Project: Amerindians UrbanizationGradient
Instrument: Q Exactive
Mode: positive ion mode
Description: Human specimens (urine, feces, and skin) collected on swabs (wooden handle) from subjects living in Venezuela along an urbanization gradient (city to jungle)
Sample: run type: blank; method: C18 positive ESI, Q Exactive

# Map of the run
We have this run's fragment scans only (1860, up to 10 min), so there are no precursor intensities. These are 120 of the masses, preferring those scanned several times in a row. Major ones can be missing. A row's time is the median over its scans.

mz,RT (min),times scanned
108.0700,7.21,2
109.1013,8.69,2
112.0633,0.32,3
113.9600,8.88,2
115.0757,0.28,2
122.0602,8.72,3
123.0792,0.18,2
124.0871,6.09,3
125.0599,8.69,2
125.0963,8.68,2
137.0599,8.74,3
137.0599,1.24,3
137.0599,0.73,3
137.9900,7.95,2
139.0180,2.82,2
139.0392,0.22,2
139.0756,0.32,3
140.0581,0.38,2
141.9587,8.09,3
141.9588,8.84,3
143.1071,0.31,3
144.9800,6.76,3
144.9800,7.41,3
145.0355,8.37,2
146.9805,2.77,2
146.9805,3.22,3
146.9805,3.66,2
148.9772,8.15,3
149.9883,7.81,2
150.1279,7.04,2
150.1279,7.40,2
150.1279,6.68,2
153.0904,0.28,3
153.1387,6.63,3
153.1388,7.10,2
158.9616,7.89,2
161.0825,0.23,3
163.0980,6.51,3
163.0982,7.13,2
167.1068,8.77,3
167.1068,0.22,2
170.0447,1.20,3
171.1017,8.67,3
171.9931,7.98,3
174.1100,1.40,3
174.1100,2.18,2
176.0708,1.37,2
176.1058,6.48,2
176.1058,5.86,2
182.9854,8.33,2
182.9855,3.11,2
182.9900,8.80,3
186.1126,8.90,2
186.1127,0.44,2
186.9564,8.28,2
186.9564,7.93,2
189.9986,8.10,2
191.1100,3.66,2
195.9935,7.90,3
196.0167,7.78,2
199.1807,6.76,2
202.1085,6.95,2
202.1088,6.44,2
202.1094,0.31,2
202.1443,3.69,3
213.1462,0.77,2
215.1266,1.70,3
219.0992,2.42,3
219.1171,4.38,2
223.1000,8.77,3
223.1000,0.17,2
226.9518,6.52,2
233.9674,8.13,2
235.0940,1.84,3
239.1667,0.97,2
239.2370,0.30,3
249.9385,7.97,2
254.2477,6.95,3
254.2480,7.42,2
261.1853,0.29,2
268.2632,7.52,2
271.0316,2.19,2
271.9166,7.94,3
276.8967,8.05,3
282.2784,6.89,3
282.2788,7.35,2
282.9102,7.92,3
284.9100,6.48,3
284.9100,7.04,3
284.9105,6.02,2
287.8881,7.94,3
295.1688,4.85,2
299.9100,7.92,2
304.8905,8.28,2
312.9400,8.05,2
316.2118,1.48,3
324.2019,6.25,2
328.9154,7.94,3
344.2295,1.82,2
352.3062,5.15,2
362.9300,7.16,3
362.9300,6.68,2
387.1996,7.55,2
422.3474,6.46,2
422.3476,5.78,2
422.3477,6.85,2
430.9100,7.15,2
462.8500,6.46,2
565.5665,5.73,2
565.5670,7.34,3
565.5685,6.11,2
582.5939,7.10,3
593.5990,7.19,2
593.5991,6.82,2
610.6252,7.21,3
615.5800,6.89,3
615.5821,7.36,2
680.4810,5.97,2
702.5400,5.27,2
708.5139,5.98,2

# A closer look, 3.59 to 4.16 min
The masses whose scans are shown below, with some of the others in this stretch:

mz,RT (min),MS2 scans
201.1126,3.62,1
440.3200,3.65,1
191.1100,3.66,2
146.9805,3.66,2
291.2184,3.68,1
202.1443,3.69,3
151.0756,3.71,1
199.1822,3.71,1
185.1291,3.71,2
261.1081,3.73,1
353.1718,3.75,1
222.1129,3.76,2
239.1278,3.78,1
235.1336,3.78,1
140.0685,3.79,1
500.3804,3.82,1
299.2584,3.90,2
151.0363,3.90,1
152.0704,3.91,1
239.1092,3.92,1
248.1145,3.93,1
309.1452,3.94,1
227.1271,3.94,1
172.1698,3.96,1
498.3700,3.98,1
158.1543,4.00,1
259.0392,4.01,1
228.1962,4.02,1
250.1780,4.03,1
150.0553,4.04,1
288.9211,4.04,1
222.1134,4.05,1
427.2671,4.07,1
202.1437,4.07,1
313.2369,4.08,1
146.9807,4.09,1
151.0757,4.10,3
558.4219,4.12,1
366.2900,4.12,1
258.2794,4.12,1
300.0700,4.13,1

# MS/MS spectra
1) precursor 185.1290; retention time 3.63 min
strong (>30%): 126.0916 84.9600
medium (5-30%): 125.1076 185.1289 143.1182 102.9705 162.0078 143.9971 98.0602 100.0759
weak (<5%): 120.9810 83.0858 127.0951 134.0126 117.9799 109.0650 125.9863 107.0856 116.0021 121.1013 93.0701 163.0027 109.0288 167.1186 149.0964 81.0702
Likely formula C9H16N2O2 ([M+H]+, ion C9H17N2O2+).
Peaks: 98.0602 = C5H8NO+ | 100.0759 = C5H10NO+ | 125.1076 = C7H13N2+ | 126.0916 = C7H12NO+ | 143.1182 = C7H15N2O+ | 185.1289 = precursor
Chance of each structure for C9H16N2O2 [M+H]+: N-[3-(2-oxopyrrolidin-1-yl)propyl]acetamide, CC(=O)NCCCN1CCCC1=O, p=0.51 | something else, p=0.49

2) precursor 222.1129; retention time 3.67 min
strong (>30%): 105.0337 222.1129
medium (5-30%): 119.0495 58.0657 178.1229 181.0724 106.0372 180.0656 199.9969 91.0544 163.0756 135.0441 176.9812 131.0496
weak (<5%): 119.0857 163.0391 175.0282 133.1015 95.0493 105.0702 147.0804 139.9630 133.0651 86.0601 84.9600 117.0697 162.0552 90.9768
The ion is C12H16NO3+. This scan alone may not settle the call.
Peaks: 58.0657 = C3H8N+ | 91.0544 = C7H7+ | 105.0337 = C7H5O+ | 119.0495 = C8H7O+ | 119.0857 = C9H11+ | 131.0496 = C9H7O+ | 135.0441 = C8H7O2+ | 163.0391 = C9H7O3+ | 163.0756 = C10H11O2+ | 178.1229 = C11H16NO+ | 180.0656 = C9H10NO3+ | 222.1129 = precursor
Chance of each structure for C12H16NO3 [M]+: C[N+](C)(C)CC(=O)c1ccc(C(=O)O)cc1 (in silico), p=0.09 | C[N+](C)(C)C(C(=O)O)C(=O)c1ccccc1 (in silico), p=0.09 | something else, p=0.82

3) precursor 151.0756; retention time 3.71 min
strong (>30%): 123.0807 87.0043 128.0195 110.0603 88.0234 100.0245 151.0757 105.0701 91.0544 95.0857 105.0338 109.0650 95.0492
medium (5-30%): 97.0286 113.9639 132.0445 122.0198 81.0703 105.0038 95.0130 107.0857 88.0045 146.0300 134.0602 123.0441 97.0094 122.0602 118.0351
The ion is C9H11O2+. Possibly formed in the source.

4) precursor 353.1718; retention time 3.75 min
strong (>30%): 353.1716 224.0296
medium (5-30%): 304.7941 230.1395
Best ion formula, uncertain: C17H25N2O6+. This scan alone may not settle the call.

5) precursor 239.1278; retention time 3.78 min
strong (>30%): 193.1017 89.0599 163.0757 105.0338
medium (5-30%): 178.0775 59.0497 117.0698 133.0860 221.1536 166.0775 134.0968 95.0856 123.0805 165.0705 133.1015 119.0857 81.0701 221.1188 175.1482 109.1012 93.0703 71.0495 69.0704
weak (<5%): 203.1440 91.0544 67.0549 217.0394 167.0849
Likely formula C13H18O4 ([M+H]+, ion C13H19O4+).
Peaks: 59.0497 = C3H7O+ | 67.0549 = C5H7+ | 69.0704 = C5H9+ | 71.0495 = C4H7O+ | 81.0701 = C6H9+ | 89.0599 = C4H9O2+ | 91.0544 = C7H7+ | 93.0703 = C7H9+ | 95.0856 = C7H11+ | 105.0338 = C7H5O+ | 109.1012 = C8H13+ | 117.0698 = C9H9+ | 119.0857 = C9H11+ | 123.0805 = C8H11O+ | 133.0860 = C6H13O3+ | 133.1015 = C10H13+ | 163.0757 = C10H11O2+ | 166.0775 = C13H10+• | 167.0849 = C13H11+

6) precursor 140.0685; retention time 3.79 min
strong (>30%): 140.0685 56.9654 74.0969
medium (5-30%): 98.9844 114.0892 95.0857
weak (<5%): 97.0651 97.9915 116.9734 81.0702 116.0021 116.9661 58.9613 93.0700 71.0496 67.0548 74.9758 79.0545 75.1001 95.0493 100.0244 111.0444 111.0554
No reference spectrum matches. No confident formula.

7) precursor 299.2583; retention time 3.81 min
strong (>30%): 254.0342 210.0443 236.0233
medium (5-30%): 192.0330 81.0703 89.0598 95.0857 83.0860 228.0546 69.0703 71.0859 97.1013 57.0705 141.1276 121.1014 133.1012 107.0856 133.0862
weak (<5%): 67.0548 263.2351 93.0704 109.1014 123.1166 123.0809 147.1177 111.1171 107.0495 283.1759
Likely formula C18H34O3 ([M+H]+, ion C18H35O3+). Much of the strong signal is not assigned to this ion.

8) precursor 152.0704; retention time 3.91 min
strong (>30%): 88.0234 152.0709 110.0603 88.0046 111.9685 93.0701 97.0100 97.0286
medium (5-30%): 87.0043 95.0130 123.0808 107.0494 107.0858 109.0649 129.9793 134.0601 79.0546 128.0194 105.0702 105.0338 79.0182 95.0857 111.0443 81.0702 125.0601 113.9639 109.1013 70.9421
Likely formula C8H9NO2 ([M+H]+, ion C8H10NO2+).

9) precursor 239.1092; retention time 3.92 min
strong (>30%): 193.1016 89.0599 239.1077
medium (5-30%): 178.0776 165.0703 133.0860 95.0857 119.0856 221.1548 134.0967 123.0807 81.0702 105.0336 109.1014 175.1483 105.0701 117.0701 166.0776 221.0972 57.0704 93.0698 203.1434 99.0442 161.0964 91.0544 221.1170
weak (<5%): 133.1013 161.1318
The ion is C16H15O2+.
Peaks: 57.0704 = C4H9+ | 81.0702 = C6H9+ | 91.0544 = C7H7+ | 93.0698 = C7H9+ | 99.0442 = C5H7O2+ | 105.0336 = C7H5O+ | 105.0701 = C8H9+ | 117.0701 = C9H9+ | 119.0856 = C9H11+ | 123.0807 = C8H11O+ | 165.0703 = C13H9+ | 178.0776 = C14H10+• | 193.1016 = C15H13+ | 221.0972 = C16H13O+ | 239.1077 = precursor

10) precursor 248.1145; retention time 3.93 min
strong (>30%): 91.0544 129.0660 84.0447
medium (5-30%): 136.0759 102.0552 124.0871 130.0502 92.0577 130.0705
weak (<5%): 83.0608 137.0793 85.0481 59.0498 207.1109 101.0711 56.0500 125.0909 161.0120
Best formula C11H13N5O2 as [M+H]+; not identified further.
Peaks: 84.0447 = C4H6NO+ | 91.0544 = C7H7+ | 102.0552 = C4H8NO2+ | 124.0871 = C6H10N3+ | 129.0660 = C5H9N2O2+ | 136.0759 = C8H10NO+

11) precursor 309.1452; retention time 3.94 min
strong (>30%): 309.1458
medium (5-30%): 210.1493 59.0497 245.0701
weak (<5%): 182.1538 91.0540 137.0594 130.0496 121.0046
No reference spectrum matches. No confident formula. Low-mass fragments fit 130.0496 C5H8NO3+, 91.0540 C7H7+, 59.0497 C3H7O+.

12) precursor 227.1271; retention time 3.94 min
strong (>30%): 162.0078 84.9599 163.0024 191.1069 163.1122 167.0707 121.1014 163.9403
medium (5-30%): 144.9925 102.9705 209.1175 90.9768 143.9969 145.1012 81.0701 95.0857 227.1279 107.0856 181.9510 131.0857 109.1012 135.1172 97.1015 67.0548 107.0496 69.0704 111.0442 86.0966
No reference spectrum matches. No confident formula. Mass differences fit H2O to 209.1175, 2 H2O to 191.1069, CH2O2 + H2O to 163.1122, C6H10O4 to 81.0701. Low-mass fragments fit 163.1122 C11H15O+, 135.1172 C10H15+, 121.1014 C9H13+, 111.0442 C6H7O2+, 109.1012 C8H13+, 107.0856 C8H11+, 107.0496 C7H7O+, 97.1015 C7H13+, 95.0857 C7H11+, 86.0966 C5H12N+, 81.0701 C6H9+, 69.0704 C5H9+, 67.0548 C5H7+.

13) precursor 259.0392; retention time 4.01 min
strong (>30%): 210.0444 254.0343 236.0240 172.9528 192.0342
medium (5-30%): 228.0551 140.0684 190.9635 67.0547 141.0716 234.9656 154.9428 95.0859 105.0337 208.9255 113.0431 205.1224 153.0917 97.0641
Likely metal adduct ion.

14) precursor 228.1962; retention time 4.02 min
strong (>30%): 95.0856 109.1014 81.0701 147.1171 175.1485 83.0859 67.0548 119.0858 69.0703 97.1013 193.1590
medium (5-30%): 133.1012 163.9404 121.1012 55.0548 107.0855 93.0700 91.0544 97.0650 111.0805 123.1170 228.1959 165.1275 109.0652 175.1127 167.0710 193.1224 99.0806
The ion is C13H26NO2+.
Peaks: 55.0548 = C4H7+ | 67.0548 = C5H7+ | 69.0703 = C5H9+ | 81.0701 = C6H9+ | 83.0859 = C6H11+ | 91.0544 = C7H7+ | 93.0700 = C7H9+ | 95.0856 = C7H11+ | 97.0650 = C6H9O+ | 97.1013 = C7H13+ | 99.0806 = C6H11O+ | 107.0855 = C8H11+ | 109.0652 = C7H9O+ | 109.1014 = C8H13+ | 111.0805 = C7H11O+ | 119.0858 = C9H11+ | 121.1012 = C9H13+ | 123.1170 = C9H15+ | 133.1012 = C10H13+ | 147.1171 = C11H15+ | 165.1275 = C11H17O+ | 175.1485 = C13H19+ | 193.1590 = C13H21O+ | 228.1959 = precursor

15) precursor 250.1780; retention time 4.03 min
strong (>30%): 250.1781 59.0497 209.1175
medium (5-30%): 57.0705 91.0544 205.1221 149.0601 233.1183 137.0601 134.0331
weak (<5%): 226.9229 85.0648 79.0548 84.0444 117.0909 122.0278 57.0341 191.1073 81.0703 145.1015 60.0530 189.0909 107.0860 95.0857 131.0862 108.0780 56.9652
The ion is C13H25NNaO2+. This ion alone may not settle the call.
Peaks: 57.0341 = C3H5O+ | 57.0705 = C4H9+ | 59.0497 = C3H7O+ | 79.0548 = C6H7+ | 81.0703 = C6H9+ | 84.0444 = C4H6NO+ | 85.0648 = C5H9O+ | 91.0544 = C7H7+ | 117.0909 = C6H13O2+ | 145.1015 = C11H13+ | 250.1781 = precursor

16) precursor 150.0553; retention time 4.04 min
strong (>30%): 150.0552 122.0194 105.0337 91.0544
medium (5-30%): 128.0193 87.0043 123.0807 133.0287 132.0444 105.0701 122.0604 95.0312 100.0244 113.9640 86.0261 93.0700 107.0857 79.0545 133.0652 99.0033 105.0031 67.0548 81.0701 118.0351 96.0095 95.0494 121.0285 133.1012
The ion is C8H8NO2+.

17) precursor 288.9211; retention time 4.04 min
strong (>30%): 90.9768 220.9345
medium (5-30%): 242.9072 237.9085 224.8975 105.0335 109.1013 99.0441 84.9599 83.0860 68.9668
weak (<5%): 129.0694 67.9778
Likely inorganic or metal-containing ion.

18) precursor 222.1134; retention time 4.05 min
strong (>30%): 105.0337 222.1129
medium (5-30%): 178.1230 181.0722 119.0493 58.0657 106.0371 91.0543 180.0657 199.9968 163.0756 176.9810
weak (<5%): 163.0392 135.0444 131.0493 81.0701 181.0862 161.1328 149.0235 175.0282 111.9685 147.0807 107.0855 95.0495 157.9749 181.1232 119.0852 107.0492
Best ion formula, uncertain: C12H16NO3+. This scan alone may not settle the call.
Peaks: 58.0657 = C3H8N+ | 91.0543 = C7H7+ | 105.0337 = C7H5O+ | 119.0493 = C8H7O+ | 135.0444 = C8H7O2+ | 163.0392 = C9H7O3+ | 163.0756 = C10H11O2+ | 178.1230 = C11H16NO+ | 180.0657 = C9H10NO3+ | 222.1129 = precursor

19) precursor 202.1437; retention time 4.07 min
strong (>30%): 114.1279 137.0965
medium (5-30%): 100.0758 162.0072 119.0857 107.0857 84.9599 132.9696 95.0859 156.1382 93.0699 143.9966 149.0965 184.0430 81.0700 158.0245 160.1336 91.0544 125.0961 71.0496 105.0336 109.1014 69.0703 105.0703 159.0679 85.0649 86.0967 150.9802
Likely formula C10H19NO3 ([M+H]+, ion C10H20NO3+). Class: Carboxylic acids and derivatives.
Peaks: 69.0703 = C5H9+ | 71.0496 = C4H7O+ | 81.0700 = C6H9+ | 85.0649 = C5H9O+ | 86.0967 = C5H12N+ | 91.0544 = C7H7+ | 93.0699 = C7H9+ | 95.0859 = C7H11+ | 100.0758 = C5H10NO+ | 105.0336 = C7H5O+ | 105.0703 = C8H9+ | 107.0857 = C8H11+ | 109.1014 = C8H13+ | 114.1279 = C7H16N+ | 119.0857 = C9H11+ | 125.0961 = C8H13O+ | 137.0965 = C9H13O+ | 149.0965 = C10H13O+ | 156.1382 = C9H18NO+ | 160.1336 = C8H18NO2+
Chance of each structure for C10H19NO3 [M+H]+: N-Acetylaminooctanoic acid, CCCCCCC(NC(C)=O)C(=O)O, p=0.44 | something else, p=0.56

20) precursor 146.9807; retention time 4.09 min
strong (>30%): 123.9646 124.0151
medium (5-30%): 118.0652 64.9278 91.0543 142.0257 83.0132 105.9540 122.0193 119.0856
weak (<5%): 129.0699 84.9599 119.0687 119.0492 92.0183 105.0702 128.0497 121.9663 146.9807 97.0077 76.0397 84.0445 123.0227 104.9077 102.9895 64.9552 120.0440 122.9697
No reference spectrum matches. No confident formula.

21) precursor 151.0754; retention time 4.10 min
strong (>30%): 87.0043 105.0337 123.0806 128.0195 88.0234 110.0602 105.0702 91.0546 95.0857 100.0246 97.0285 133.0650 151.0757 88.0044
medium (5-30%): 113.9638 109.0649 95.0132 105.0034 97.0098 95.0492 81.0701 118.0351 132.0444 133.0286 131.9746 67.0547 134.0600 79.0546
The ion is C9H11O2+. Possibly formed in the source.

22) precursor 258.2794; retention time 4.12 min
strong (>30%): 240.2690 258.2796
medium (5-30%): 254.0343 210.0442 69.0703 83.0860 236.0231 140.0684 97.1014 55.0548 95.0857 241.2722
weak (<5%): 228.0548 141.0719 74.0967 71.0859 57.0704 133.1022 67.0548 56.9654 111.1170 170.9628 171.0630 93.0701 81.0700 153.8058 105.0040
The ion is C16H36NO+.
Peaks: 55.0548 = C4H7+ | 69.0703 = C5H9+ | 83.0860 = C6H11+ | 95.0857 = C7H11+ | 97.1014 = C7H13+ | 240.2690 = C16H34N+ | 258.2796 = precursor

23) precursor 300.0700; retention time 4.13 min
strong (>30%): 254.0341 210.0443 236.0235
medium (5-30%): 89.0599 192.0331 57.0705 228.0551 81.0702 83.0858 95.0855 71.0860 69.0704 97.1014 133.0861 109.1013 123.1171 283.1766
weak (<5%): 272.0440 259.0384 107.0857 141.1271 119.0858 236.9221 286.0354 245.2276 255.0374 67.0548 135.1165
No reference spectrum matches. No confident formula. Low-mass fragments fit 133.0861 C6H13O3+, 97.1014 C7H13+, 95.0855 C7H11+, 89.0599 C4H9O2+, 83.0858 C6H11+, 81.0702 C6H9+, 71.0860 C5H11+, 69.0704 C5H9+, 57.0705 C4H9+. Commonly read as 89.0599 (polyethylene glycol unit), though other structures fit.

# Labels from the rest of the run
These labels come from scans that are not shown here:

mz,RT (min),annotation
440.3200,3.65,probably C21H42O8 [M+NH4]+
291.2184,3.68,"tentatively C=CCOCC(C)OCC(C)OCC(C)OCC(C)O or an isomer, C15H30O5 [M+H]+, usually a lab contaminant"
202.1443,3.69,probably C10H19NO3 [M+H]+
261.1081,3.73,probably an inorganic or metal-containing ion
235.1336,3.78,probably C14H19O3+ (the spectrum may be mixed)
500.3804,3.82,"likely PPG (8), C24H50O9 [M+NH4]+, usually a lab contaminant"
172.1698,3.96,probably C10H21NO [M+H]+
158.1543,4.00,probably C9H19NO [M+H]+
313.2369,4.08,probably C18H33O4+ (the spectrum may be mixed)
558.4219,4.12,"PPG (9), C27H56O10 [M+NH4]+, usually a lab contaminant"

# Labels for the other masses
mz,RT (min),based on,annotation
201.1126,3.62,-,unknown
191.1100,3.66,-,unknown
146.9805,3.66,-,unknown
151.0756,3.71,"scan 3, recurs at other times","probably C9H11O2+ (perhaps background, or a peak's tail)"
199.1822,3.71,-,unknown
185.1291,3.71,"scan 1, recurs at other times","probably C9H16N2O2 [M+H]+ (perhaps background, or a peak's tail)"
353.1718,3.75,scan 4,tentatively C17H25N2O6+
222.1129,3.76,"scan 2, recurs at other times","probably C12H16NO3+ (perhaps background, or a peak's tail)"
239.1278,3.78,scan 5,probably C13H18O4 [M+H]+
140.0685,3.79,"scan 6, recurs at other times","unknown (perhaps background, or a peak's tail)"
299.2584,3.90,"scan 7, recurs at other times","probably C18H34O3 [M+H]+ (the spectrum may be mixed) (perhaps background, or a peak's tail)"
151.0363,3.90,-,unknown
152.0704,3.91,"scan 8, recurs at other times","probably C8H9NO2 [M+H]+ (perhaps background, or a peak's tail)"
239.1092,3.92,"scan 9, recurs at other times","C16H15O2+ (perhaps background, or a peak's tail)"
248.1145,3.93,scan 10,probably C11H13N5O2 [M+H]+
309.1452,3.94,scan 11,unknown
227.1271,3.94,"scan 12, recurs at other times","unknown (perhaps background, or a peak's tail)"
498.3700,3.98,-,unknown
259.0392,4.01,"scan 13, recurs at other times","probably a metal adduct ion (perhaps background, or a peak's tail)"
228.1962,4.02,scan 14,C13H26NO2+
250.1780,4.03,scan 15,probably C13H25NNaO2+
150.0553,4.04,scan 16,probably C8H8NO2+
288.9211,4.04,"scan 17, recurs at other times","probably an inorganic or metal-containing ion (perhaps background, or a peak's tail)"
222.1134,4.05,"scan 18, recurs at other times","tentatively C12H16NO3+ (perhaps background, or a peak's tail)"
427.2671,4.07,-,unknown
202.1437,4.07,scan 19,probably C10H19NO3 [M+H]+
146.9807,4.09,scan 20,unknown
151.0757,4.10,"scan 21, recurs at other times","probably C9H11O2+ (perhaps background, or a peak's tail)"
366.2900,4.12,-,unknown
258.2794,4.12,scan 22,C16H36NO+
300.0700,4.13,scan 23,unknown